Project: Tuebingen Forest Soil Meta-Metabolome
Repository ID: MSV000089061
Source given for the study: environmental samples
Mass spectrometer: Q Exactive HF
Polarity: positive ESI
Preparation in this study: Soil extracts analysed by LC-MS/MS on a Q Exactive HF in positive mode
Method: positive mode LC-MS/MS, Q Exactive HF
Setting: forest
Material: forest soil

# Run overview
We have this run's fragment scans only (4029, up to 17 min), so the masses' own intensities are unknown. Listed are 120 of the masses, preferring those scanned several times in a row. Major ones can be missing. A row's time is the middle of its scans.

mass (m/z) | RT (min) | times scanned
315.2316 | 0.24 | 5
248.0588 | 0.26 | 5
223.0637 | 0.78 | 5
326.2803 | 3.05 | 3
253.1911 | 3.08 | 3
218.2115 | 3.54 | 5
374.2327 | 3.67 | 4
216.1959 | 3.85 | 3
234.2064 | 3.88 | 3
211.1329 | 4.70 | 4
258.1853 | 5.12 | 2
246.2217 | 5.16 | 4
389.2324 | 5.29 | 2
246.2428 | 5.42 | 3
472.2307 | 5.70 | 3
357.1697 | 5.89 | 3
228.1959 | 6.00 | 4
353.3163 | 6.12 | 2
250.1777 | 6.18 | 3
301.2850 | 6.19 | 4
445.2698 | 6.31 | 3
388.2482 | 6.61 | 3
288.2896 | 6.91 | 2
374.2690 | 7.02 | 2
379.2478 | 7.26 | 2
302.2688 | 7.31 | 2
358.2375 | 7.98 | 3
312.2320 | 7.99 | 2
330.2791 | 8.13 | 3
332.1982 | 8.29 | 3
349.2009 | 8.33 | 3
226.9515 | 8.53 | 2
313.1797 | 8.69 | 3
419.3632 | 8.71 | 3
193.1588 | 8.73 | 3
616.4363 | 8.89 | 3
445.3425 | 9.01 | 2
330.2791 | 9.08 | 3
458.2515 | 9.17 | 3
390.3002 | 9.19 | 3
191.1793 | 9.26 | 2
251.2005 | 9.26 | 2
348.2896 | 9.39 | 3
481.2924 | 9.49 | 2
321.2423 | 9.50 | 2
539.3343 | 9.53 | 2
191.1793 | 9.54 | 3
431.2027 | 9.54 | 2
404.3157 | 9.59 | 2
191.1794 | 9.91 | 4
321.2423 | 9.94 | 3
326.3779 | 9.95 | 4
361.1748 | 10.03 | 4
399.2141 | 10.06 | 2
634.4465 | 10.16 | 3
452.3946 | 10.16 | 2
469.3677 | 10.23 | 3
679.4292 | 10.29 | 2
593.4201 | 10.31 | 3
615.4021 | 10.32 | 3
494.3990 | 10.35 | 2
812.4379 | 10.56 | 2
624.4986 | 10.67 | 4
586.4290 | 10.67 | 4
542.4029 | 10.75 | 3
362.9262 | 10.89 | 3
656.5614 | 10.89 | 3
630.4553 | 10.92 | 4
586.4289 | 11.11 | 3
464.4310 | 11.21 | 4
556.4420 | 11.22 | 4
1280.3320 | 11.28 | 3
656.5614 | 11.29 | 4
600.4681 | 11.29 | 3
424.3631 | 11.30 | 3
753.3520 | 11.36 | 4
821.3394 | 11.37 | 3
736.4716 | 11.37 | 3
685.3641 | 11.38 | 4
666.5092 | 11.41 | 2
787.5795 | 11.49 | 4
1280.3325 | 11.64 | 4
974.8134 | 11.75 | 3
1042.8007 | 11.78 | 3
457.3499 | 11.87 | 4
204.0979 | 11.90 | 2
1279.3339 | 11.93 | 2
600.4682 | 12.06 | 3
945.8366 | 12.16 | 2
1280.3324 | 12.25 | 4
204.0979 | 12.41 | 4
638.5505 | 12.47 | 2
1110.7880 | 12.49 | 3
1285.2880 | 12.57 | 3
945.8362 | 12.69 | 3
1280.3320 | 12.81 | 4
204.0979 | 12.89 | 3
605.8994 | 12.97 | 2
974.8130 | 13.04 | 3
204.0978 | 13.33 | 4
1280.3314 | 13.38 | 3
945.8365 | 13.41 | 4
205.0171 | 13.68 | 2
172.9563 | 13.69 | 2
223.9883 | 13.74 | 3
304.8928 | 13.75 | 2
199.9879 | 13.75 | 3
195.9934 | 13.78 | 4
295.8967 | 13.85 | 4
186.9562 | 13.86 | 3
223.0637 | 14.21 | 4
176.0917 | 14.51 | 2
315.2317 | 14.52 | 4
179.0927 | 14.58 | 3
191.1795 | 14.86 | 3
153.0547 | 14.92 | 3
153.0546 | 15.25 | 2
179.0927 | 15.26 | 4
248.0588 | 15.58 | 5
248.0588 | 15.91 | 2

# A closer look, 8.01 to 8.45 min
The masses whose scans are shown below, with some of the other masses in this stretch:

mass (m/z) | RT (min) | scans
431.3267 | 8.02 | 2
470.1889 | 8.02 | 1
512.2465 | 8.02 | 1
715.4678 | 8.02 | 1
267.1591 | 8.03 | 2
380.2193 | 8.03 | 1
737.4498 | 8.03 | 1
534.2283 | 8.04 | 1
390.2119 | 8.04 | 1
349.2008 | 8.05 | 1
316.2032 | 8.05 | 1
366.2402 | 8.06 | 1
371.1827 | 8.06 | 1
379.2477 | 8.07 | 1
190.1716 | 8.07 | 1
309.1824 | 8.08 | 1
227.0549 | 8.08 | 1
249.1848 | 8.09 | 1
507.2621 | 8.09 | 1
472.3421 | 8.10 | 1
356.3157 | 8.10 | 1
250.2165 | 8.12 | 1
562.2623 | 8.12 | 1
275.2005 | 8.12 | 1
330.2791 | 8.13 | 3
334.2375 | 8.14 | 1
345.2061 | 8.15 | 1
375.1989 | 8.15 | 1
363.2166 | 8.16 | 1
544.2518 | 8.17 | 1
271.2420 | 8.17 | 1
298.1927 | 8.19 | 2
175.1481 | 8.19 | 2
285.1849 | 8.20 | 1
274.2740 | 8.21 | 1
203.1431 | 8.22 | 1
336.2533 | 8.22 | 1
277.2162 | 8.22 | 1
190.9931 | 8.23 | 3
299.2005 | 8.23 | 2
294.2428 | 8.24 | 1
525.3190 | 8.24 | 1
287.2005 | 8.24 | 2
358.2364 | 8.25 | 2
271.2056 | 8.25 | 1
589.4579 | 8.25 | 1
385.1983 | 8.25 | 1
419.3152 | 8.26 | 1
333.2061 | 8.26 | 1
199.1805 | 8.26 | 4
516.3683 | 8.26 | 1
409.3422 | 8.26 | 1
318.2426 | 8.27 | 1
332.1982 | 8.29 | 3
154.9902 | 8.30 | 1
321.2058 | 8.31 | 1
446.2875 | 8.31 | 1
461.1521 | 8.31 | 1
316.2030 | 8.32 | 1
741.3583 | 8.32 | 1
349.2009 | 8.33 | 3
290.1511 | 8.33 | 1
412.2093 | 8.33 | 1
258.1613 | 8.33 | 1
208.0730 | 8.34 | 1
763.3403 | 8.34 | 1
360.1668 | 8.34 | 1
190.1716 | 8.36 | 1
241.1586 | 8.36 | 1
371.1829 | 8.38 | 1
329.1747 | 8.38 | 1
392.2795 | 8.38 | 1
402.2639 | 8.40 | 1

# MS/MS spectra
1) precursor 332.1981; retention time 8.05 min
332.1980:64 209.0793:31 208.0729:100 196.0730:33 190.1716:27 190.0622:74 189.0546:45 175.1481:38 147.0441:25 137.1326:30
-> Reads as metal adduct ion. Confidence 0.51.

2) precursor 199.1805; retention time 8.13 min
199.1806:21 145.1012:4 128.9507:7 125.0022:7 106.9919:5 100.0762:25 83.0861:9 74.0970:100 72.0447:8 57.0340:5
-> Ion C11H23N2O+, likely [M+H]+ of C11H22N2O; structure open. Confidence 0.97. Likely class: Organic carbonic acids and derivatives.
Peak formulas, by exact mass: m/z 57.0340 C3H5O+; m/z 72.0447 C3H6NO+; m/z 74.0970 C4H12N+; m/z 83.0861 C6H11+; m/z 100.0762 C5H10NO+; m/z 199.1806 precursor
Candidates for C11H22N2O [M+H]+, with the chance of each: 3-cyclohexyl-1,1-diethylurea, CCN(CC)C(=O)NC1CCCCC1 45%; none of these 55%

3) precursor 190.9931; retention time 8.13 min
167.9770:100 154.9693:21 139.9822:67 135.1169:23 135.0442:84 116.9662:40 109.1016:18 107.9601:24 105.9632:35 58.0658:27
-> Reads as inorganic or metal-containing ion. Confidence 0.80.

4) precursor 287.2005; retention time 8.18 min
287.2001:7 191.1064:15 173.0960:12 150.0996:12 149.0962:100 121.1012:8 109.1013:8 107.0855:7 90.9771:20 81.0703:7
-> Ion C19H27O2+, likely [M+H]+ of C19H26O2; structure open. Confidence 0.71.
Peak formulas, by exact mass: m/z 81.0703 C6H9+; m/z 107.0855 C8H11+; m/z 109.1013 C8H13+; m/z 149.0962 C10H13O+; m/z 173.0960 C12H13O+; m/z 191.1064 C12H15O2+; m/z 287.2001 precursor

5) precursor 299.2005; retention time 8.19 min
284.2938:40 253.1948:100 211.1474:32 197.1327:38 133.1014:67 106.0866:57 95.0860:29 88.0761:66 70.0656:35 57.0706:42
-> Precursor loses CH2O2 to 253.1948. Small ions: 106.0866 C4H12NO2+, 95.0860 C7H11+, 88.0761 C4H10NO+, 70.0656 C4H8N+. No confident formula. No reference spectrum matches.

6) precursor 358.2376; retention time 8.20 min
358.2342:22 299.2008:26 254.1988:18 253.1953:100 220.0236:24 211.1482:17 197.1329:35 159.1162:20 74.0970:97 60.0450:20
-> Ion C22H32NO3+, likely [M+H]+ of C22H31NO3; structure open. Confidence 0.83. Likely class: Prenol lipids.
Peak formulas, by exact mass: m/z 60.0450 C2H6NO+; m/z 74.0970 C4H12N+; m/z 197.1329 C15H17+; m/z 211.1482 C16H19+; m/z 253.1953 C19H25+; m/z 299.2008 C20H27O2+
Candidates for C22H31NO3 [M+H]+, with the chance of each: CC(=O)NC1CC2C(C)(C(=O)O)CCCC2(C)c2ccc(C(C)C)cc21 (in silico) 12%; none of these 88%

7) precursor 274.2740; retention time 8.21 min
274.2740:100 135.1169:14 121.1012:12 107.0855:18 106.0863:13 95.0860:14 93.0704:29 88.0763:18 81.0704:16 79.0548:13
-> Ion formula C16H36NO2+; adduct and structure open. Confidence 1.00.
Peak formulas, by exact mass: m/z 79.0548 C6H7+; m/z 81.0704 C6H9+; m/z 93.0704 C7H9+; m/z 95.0860 C7H11+; m/z 107.0855 C8H11+; m/z 135.1169 C10H15+; m/z 274.2740 precursor

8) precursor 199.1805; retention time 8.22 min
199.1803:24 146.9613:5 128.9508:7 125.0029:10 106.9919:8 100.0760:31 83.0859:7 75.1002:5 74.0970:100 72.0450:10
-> Ion C11H23N2O+, likely [M+H]+ of C11H22N2O; structure open. Confidence 0.98. Likely class: Organic carbonic acids and derivatives.
Peak formulas, by exact mass: m/z 72.0450 C3H6NO+; m/z 74.0970 C4H12N+; m/z 83.0859 C6H11+; m/z 100.0760 C5H10NO+; m/z 199.1803 precursor
Candidates for C11H22N2O [M+H]+, with the chance of each: 3-cyclohexyl-1,1-diethylurea, CCN(CC)C(=O)NC1CCCCC1 45%; none of these 55%

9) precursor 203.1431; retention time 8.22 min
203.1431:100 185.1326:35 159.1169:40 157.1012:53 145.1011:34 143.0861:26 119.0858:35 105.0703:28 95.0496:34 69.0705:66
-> Ion formula C14H19O+; adduct and structure open. Confidence 1.00.
Peak formulas, by exact mass: m/z 69.0705 C5H9+; m/z 95.0496 C6H7O+; m/z 105.0703 C8H9+; m/z 119.0858 C9H11+; m/z 143.0861 C11H11+; m/z 145.1011 C11H13+; m/z 157.1012 C12H13+; m/z 159.1169 C12H15+; m/z 185.1326 C14H17+; m/z 203.1431 precursor

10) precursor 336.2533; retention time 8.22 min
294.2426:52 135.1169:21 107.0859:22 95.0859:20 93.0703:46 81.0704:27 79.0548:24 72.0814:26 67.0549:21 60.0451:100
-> Ion formula C20H34NO3+; adduct and structure open. Confidence 1.00.
Peak formulas, by exact mass: m/z 60.0451 C2H6NO+; m/z 67.0549 C5H7+; m/z 72.0814 C4H10N+; m/z 79.0548 C6H7+; m/z 81.0704 C6H9+; m/z 93.0703 C7H9+; m/z 95.0859 C7H11+; m/z 107.0859 C8H11+; m/z 135.1169 C10H15+; m/z 294.2426 C18H32NO2+

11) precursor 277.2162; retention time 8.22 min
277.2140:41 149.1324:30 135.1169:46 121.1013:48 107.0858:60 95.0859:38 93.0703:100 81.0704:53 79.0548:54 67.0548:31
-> Ion formula C18H29O2+; adduct and structure open. Confidence 1.00.
Peak formulas, by exact mass: m/z 67.0548 C5H7+; m/z 79.0548 C6H7+; m/z 81.0704 C6H9+; m/z 93.0703 C7H9+; m/z 95.0859 C7H11+; m/z 107.0858 C8H11+; m/z 135.1169 C10H15+; m/z 149.1324 C11H17+; m/z 277.2140 precursor

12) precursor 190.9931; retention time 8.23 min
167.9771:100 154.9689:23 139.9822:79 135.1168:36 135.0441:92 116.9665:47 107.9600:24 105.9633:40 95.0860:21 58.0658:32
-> Reads as inorganic or metal-containing ion. Confidence 0.80.

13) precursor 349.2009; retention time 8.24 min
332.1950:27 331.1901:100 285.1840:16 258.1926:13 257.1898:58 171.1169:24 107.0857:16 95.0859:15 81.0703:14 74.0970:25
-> Ion C20H29O5+, likely [M+H]+ of C20H28O5; structure open.

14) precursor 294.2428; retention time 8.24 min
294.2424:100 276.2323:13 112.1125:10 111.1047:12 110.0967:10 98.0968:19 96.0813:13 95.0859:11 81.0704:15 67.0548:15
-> Ion formula C18H32NO2+; adduct and structure open. Confidence 1.00.
Peak formulas, by exact mass: m/z 67.0548 C5H7+; m/z 81.0704 C6H9+; m/z 95.0859 C7H11+; m/z 96.0813 C6H10N+; m/z 98.0968 C6H12N+; m/z 110.0967 C7H12N+; m/z 112.1125 C7H14N+; m/z 276.2323 C18H30NO+; m/z 294.2424 precursor

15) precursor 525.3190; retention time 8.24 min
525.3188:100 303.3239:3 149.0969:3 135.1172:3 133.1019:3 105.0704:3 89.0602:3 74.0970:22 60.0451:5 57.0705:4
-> Ion formula C30H46NaO6+; adduct and structure open. This ion alone may not settle the call.

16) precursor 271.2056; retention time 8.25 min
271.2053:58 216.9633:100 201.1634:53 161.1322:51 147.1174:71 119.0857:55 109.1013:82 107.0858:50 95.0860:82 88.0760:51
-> Small ions: 147.1174 C11H15+, 119.0857 C9H11+, 109.1013 C8H13+, 107.0858 C8H11+, 95.0860 C7H11+. No confident formula. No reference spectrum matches.

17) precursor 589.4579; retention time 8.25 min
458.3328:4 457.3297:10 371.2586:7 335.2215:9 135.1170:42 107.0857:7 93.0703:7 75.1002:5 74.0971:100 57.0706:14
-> Tentative formulas, best first: C35H61N2O5+, score 0.52. Under C35H61N2O5+: fragments: 371.2586 C24H35O3+, 335.2215 C20H31O4+, 135.1170 C10H15+, 107.0857 C8H11+, 93.0703 C7H9+, 74.0971 C4H12N+, 57.0706 C4H9+. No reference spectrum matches.

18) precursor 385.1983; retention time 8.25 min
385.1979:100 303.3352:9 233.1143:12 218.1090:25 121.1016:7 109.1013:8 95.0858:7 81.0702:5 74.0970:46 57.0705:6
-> Ion formula C21H30NaO5+; adduct and structure open. A better scan would help confirm this.

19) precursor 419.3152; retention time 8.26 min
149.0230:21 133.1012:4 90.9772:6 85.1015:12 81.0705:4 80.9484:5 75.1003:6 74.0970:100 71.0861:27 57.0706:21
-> Ion C26H43O4+, likely [M+H]+ of C26H42O4; structure open. Some main peaks are unassigned, so the spectrum may be mixed.

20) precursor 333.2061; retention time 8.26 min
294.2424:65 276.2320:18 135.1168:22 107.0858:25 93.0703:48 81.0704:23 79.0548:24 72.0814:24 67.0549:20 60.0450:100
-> Ion C20H29O4+, likely [M+H]+ of C20H28O4; structure open. Confidence 0.75.
Peak formulas, by exact mass: m/z 67.0549 C5H7+; m/z 79.0548 C6H7+; m/z 81.0704 C6H9+; m/z 93.0703 C7H9+; m/z 107.0858 C8H11+; m/z 135.1168 C10H15+

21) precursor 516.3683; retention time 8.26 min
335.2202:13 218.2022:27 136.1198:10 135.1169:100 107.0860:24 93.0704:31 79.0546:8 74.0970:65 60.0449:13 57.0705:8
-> Ion formula probably C31H50NO5+. Confidence 0.64.
Peak formulas, by exact mass: m/z 57.0705 C4H9+; m/z 79.0546 C6H7+; m/z 93.0704 C7H9+; m/z 107.0860 C8H11+; m/z 135.1169 C10H15+

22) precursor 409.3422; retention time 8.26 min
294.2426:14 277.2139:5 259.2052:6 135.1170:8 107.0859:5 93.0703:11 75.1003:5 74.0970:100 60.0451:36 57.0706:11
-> Ion formula probably C24H45N2O3+. This ion alone may not settle the call. Confidence 0.51.
Peak formulas, by exact mass: m/z 57.0706 C4H9+; m/z 60.0451 C2H6NO+; m/z 74.0970 C4H12N+; m/z 93.0703 C7H9+; m/z 107.0859 C8H11+; m/z 135.1170 C10H15+; m/z 294.2426 C18H32NO2+

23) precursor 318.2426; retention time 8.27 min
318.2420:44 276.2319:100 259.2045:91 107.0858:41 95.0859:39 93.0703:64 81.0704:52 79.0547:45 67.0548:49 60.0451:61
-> Ion C20H32NO2+, likely [M+H]+ of C20H31NO2; structure open. Confidence 0.73.
Peak formulas, by exact mass: m/z 60.0451 C2H6NO+; m/z 67.0548 C5H7+; m/z 79.0547 C6H7+; m/z 81.0704 C6H9+; m/z 93.0703 C7H9+; m/z 95.0859 C7H11+; m/z 107.0858 C8H11+; m/z 276.2319 C18H30NO+; m/z 318.2420 precursor

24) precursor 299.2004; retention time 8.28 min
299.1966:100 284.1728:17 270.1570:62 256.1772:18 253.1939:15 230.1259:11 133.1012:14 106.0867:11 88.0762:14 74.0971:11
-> Small ions: 106.0867 C4H12NO2+, 88.0762 C4H10NO+. No confident formula. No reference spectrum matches.

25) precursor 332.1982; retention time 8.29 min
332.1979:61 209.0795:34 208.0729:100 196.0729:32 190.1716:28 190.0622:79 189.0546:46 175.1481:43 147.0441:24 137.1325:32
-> Ion formula probably C18H31KNO2+. This ion alone may not settle the call. Confidence 0.74.
Peak formulas, by exact mass: m/z 137.1325 C10H17+; m/z 175.1481 C13H19+; m/z 189.0546 C9H12KNO+•; m/z 190.1716 C14H22+•; m/z 196.0729 C8H15KNO2+; m/z 332.1979 precursor

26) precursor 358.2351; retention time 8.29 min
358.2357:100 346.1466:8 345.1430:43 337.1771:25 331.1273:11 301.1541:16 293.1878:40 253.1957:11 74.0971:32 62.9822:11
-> Ion formula C20H33NNaO3+; adduct and structure open. This ion alone may not settle the call.

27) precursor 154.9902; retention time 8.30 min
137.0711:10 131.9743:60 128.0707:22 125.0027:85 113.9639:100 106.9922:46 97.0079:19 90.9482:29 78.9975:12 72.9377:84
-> Probably not a sample metabolite as such: iron adduct ion, FeC4H7N2O+. Confidence 0.90.

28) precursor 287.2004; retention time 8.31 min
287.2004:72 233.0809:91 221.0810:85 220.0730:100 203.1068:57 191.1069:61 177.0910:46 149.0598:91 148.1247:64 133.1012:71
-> Ion formula probably C19H27O2+. Confidence 0.84.
Peak formulas, by exact mass: m/z 148.1247 C11H16+•; m/z 149.0598 C9H9O2+; m/z 177.0910 C11H13O2+; m/z 191.1069 C12H15O2+; m/z 203.1068 C13H15O2+; m/z 287.2004 precursor
Candidates for C19H26O2 [M+H]+, with the chance of each: C=C(C)C1CCC(C)=CC1c1c(OC)cc(C)cc1OC 18%; Cannabichromevarin, CCCc1cc(O)c2c(c1)OC(C)(CCC=C(C)C)C=C2 11%; none of these 71%

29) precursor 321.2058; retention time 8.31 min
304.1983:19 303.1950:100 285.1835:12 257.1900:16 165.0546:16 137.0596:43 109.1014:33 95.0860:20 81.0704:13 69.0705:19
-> Ion C19H29O4+, likely [M+H]+ of C19H28O4; structure open. Confidence 0.94.
Peak formulas, by exact mass: m/z 69.0705 C5H9+; m/z 81.0704 C6H9+; m/z 95.0860 C7H11+; m/z 109.1014 C8H13+; m/z 137.0596 C8H9O2+; m/z 165.0546 C9H9O3+; m/z 257.1900 C18H25O+
Candidates for C19H28O4 [M+H]+, with the chance of each: 3-HYDROXY-4-(SUCCIN-2-YL)-CARYOLANE delta-LACTONE, CC12CCC3C(CC3(C)C)C3(C1)OC(=O)CC(C(=O)O)C3CC2 20%; CC1=C2CC(=O)CCC3C(C)(C)CCCC3(C)CC2(O)OC1=O 5%; none of these 75%

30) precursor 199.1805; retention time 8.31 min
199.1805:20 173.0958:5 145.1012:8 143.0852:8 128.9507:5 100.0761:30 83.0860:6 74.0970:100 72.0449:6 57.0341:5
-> Ion C11H23N2O+, likely [M+H]+ of C11H22N2O; structure open. Confidence 0.91. Likely class: Organic carbonic acids and derivatives. A better scan would help confirm this.
Peak formulas, by exact mass: m/z 57.0341 C3H5O+; m/z 72.0449 C3H6NO+; m/z 74.0970 C4H12N+; m/z 83.0860 C6H11+; m/z 100.0761 C5H10NO+; m/z 199.1805 precursor
Candidates for C11H22N2O [M+H]+, with the chance of each: 3-cyclohexyl-1,1-diethylurea, CCN(CC)C(=O)NC1CCCCC1 41%; none of these 59%

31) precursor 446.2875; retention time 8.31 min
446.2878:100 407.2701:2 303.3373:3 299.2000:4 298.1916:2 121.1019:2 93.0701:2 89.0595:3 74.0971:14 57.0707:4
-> Ion formula C24H41NNaO5+; adduct and structure open. This ion alone may not settle the call. Confidence 0.93.
Peak formulas, by exact mass: m/z 57.0707 C4H9+; m/z 74.0971 C4H12N+; m/z 93.0701 C7H9+; m/z 298.1916 C18H27NaO2+•; m/z 446.2878 precursor

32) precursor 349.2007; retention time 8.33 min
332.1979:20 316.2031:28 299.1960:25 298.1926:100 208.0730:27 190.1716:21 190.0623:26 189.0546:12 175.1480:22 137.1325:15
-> Ion C20H29O5+, likely [M+H]+ of C20H28O5; structure open.

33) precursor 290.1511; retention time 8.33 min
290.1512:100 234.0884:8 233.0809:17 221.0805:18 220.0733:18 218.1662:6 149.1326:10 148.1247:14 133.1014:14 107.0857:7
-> Precursor loses C4H8 to 234.0884, C2H8NO4P to 149.1326. Small ions: 149.1326 C11H17+, 107.0857 C8H11+. No confident formula. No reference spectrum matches.

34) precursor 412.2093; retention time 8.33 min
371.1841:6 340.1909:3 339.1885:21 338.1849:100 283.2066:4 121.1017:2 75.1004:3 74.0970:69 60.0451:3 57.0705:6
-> Ion formula probably C22H31NNaO5+. This ion alone may not settle the call.

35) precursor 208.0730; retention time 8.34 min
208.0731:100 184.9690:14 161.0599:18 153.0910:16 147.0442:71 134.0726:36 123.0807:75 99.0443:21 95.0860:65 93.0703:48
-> Precursor loses C2H2O3 to 134.0726. Small ions: 99.0443 C5H7O2+, 95.0860 C7H11+, 93.0703 C7H9+. No confident formula. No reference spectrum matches.

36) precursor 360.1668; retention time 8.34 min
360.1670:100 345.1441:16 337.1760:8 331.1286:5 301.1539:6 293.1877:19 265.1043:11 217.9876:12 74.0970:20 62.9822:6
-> Small ions: 74.0970 C4H12N+. No confident formula. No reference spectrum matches.

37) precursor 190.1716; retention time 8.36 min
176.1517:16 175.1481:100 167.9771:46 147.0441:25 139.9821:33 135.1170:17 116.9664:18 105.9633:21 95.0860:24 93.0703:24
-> Small ions: 135.1170 C10H15+. No confident formula. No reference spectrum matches.

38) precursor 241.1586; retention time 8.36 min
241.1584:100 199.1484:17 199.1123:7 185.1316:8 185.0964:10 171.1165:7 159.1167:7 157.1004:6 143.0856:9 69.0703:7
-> Ion formula C17H21O+; adduct and structure open. Confidence 0.97.
Peak formulas, by exact mass: m/z 69.0703 C5H9+; m/z 143.0856 C11H11+; m/z 159.1167 C12H15+; m/z 171.1165 C13H15+; m/z 185.0964 C13H13O+; m/z 199.1123 C14H15O+; m/z 199.1484 C15H19+; m/z 241.1584 precursor

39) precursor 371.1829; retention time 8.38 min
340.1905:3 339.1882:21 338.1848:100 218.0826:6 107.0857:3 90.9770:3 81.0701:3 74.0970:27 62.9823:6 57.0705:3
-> Comes out with scan 13, and the two masses fit one molecule, C20H28O5, as [M+H]+ there and [M+Na]+ here. That would make the ion C20H28NaO5+.

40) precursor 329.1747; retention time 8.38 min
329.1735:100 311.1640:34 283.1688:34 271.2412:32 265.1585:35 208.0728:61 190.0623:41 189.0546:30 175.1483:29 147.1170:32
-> Ion formula C20H25O4+; adduct and structure open. Confidence 0.99.
Peak formulas, by exact mass: m/z 147.1170 C11H15+; m/z 175.1483 C13H19+; m/z 189.0546 C11H9O3+; m/z 190.0623 C11H10O3+•; m/z 208.0728 C11H12O4+•; m/z 265.1585 C19H21O+; m/z 311.1640 C20H23O3+; m/z 329.1735 precursor

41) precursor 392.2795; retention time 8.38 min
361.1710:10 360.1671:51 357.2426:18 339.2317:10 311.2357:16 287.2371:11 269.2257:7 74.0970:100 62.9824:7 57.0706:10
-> Ion formula probably C23H38NO4+. Confidence 0.88.
Peak formulas, by exact mass: m/z 57.0706 C4H9+; m/z 74.0970 C4H12N+; m/z 287.2371 C20H31O+; m/z 339.2317 C23H31O2+; m/z 357.2426 C23H33O3+

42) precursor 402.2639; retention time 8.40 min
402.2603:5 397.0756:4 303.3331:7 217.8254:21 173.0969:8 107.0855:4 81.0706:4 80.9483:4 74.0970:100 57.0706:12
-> Tentative formulas, best first: C24H36NO4+, score 0.68. Top candidate: [M+H]+ of C24H35NO4. Under C24H36NO4+: peaks explained: 173.0969 C12H13O+, 81.0706 C6H9+, 74.0970 C4H12N+, 57.0706 C4H9+. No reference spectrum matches.

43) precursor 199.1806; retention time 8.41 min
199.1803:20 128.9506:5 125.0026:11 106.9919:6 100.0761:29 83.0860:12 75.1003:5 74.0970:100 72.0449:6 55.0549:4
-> Ion C11H23N2O+, likely [M+H]+ of C11H22N2O; structure open. Confidence 0.97. Likely class: Organic carbonic acids and derivatives.
Peak formulas, by exact mass: m/z 55.0549 C4H7+; m/z 72.0449 C3H6NO+; m/z 74.0970 C4H12N+; m/z 83.0860 C6H11+; m/z 100.0761 C5H10NO+; m/z 199.1803 precursor
Candidates for C11H22N2O [M+H]+, with the chance of each: 3-cyclohexyl-1,1-diethylurea, CCN(CC)C(=O)NC1CCCCC1 45%; none of these 55%

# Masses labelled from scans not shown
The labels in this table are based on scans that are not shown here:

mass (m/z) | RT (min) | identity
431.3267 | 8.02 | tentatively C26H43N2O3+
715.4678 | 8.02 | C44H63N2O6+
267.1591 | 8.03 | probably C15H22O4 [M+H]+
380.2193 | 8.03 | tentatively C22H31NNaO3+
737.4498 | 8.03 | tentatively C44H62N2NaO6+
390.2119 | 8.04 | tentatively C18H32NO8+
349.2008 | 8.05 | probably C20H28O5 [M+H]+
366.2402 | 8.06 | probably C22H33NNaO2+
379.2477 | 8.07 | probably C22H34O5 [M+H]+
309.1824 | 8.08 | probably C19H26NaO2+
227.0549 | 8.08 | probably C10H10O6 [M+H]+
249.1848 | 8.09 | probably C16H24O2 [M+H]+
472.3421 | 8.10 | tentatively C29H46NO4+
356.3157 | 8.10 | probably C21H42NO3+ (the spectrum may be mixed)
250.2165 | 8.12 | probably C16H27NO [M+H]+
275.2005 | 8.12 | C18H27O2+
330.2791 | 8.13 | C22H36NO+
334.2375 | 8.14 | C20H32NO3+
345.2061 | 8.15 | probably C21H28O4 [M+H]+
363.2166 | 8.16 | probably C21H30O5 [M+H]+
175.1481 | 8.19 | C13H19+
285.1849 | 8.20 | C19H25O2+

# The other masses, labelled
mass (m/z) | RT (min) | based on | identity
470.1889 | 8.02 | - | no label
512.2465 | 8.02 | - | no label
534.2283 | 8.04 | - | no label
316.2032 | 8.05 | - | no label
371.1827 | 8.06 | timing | probably [M+Na]+ of the molecule that gives 349.2008 (C20H28O5)
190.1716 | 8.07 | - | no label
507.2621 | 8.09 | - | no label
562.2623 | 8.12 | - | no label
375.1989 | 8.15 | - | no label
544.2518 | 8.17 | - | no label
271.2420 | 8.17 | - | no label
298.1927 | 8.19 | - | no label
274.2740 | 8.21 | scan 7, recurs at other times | C16H36NO2+ (perhaps background, or a peak's tail)
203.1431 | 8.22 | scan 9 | C14H19O+
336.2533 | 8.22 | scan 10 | C20H34NO3+
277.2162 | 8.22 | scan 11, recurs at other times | C18H29O2+ (perhaps background, or a peak's tail)
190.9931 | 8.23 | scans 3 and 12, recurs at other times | probably an inorganic or metal-containing ion (perhaps background, or a peak's tail)
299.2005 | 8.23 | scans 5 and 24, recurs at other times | no label (perhaps background, or a peak's tail)
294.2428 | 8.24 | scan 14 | C18H32NO2+
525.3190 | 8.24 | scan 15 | probably C30H46NaO6+
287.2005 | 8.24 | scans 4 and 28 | probably C19H26O2 [M+H]+
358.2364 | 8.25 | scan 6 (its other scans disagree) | probably C22H31NO3 [M+H]+
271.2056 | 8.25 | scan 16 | no label
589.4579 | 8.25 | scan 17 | no label
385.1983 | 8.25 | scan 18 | probably C21H30NaO5+
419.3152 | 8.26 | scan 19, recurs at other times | probably C26H42O4 [M+H]+ (the spectrum may be mixed) (perhaps background, or a peak's tail)
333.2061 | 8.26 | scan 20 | probably C20H28O4 [M+H]+
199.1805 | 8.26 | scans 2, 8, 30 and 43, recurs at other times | probably C11H22N2O [M+H]+ (perhaps background, or a peak's tail)
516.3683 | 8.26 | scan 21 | tentatively C31H50NO5+
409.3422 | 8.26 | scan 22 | tentatively C24H45N2O3+
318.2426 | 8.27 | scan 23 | probably C20H31NO2 [M+H]+
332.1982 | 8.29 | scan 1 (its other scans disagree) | probably a metal adduct ion
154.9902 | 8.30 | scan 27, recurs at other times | probably an iron adduct ion (perhaps background, or a peak's tail)
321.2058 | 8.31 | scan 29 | probably C19H28O4 [M+H]+
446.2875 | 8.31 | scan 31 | probably C24H41NNaO5+
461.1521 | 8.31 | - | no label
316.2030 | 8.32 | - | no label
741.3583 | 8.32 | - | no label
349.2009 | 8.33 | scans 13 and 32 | probably C20H28O5 [M+H]+
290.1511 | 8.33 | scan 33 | no label
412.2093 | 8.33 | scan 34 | tentatively C22H31NNaO5+
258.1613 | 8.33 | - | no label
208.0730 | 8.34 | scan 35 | no label
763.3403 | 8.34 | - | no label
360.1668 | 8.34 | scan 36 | no label
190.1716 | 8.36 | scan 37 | no label
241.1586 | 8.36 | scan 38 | C17H21O+
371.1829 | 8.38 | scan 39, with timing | probably [M+Na]+ of the molecule that gives 349.2009 (C20H28O5)
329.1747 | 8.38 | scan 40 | C20H25O4+
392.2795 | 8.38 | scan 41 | tentatively C23H38NO4+
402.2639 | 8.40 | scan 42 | no label

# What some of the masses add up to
- At 8.05 min, 2 masses probably come from one molecule, C20H28O5: 349.2008 [M+H]+ and 371.1827 [M+Na]+.
- At 8.33 min, 2 masses probably come from one molecule, C20H28O5: 349.2009 [M+H]+ and 371.1829 [M+Na]+.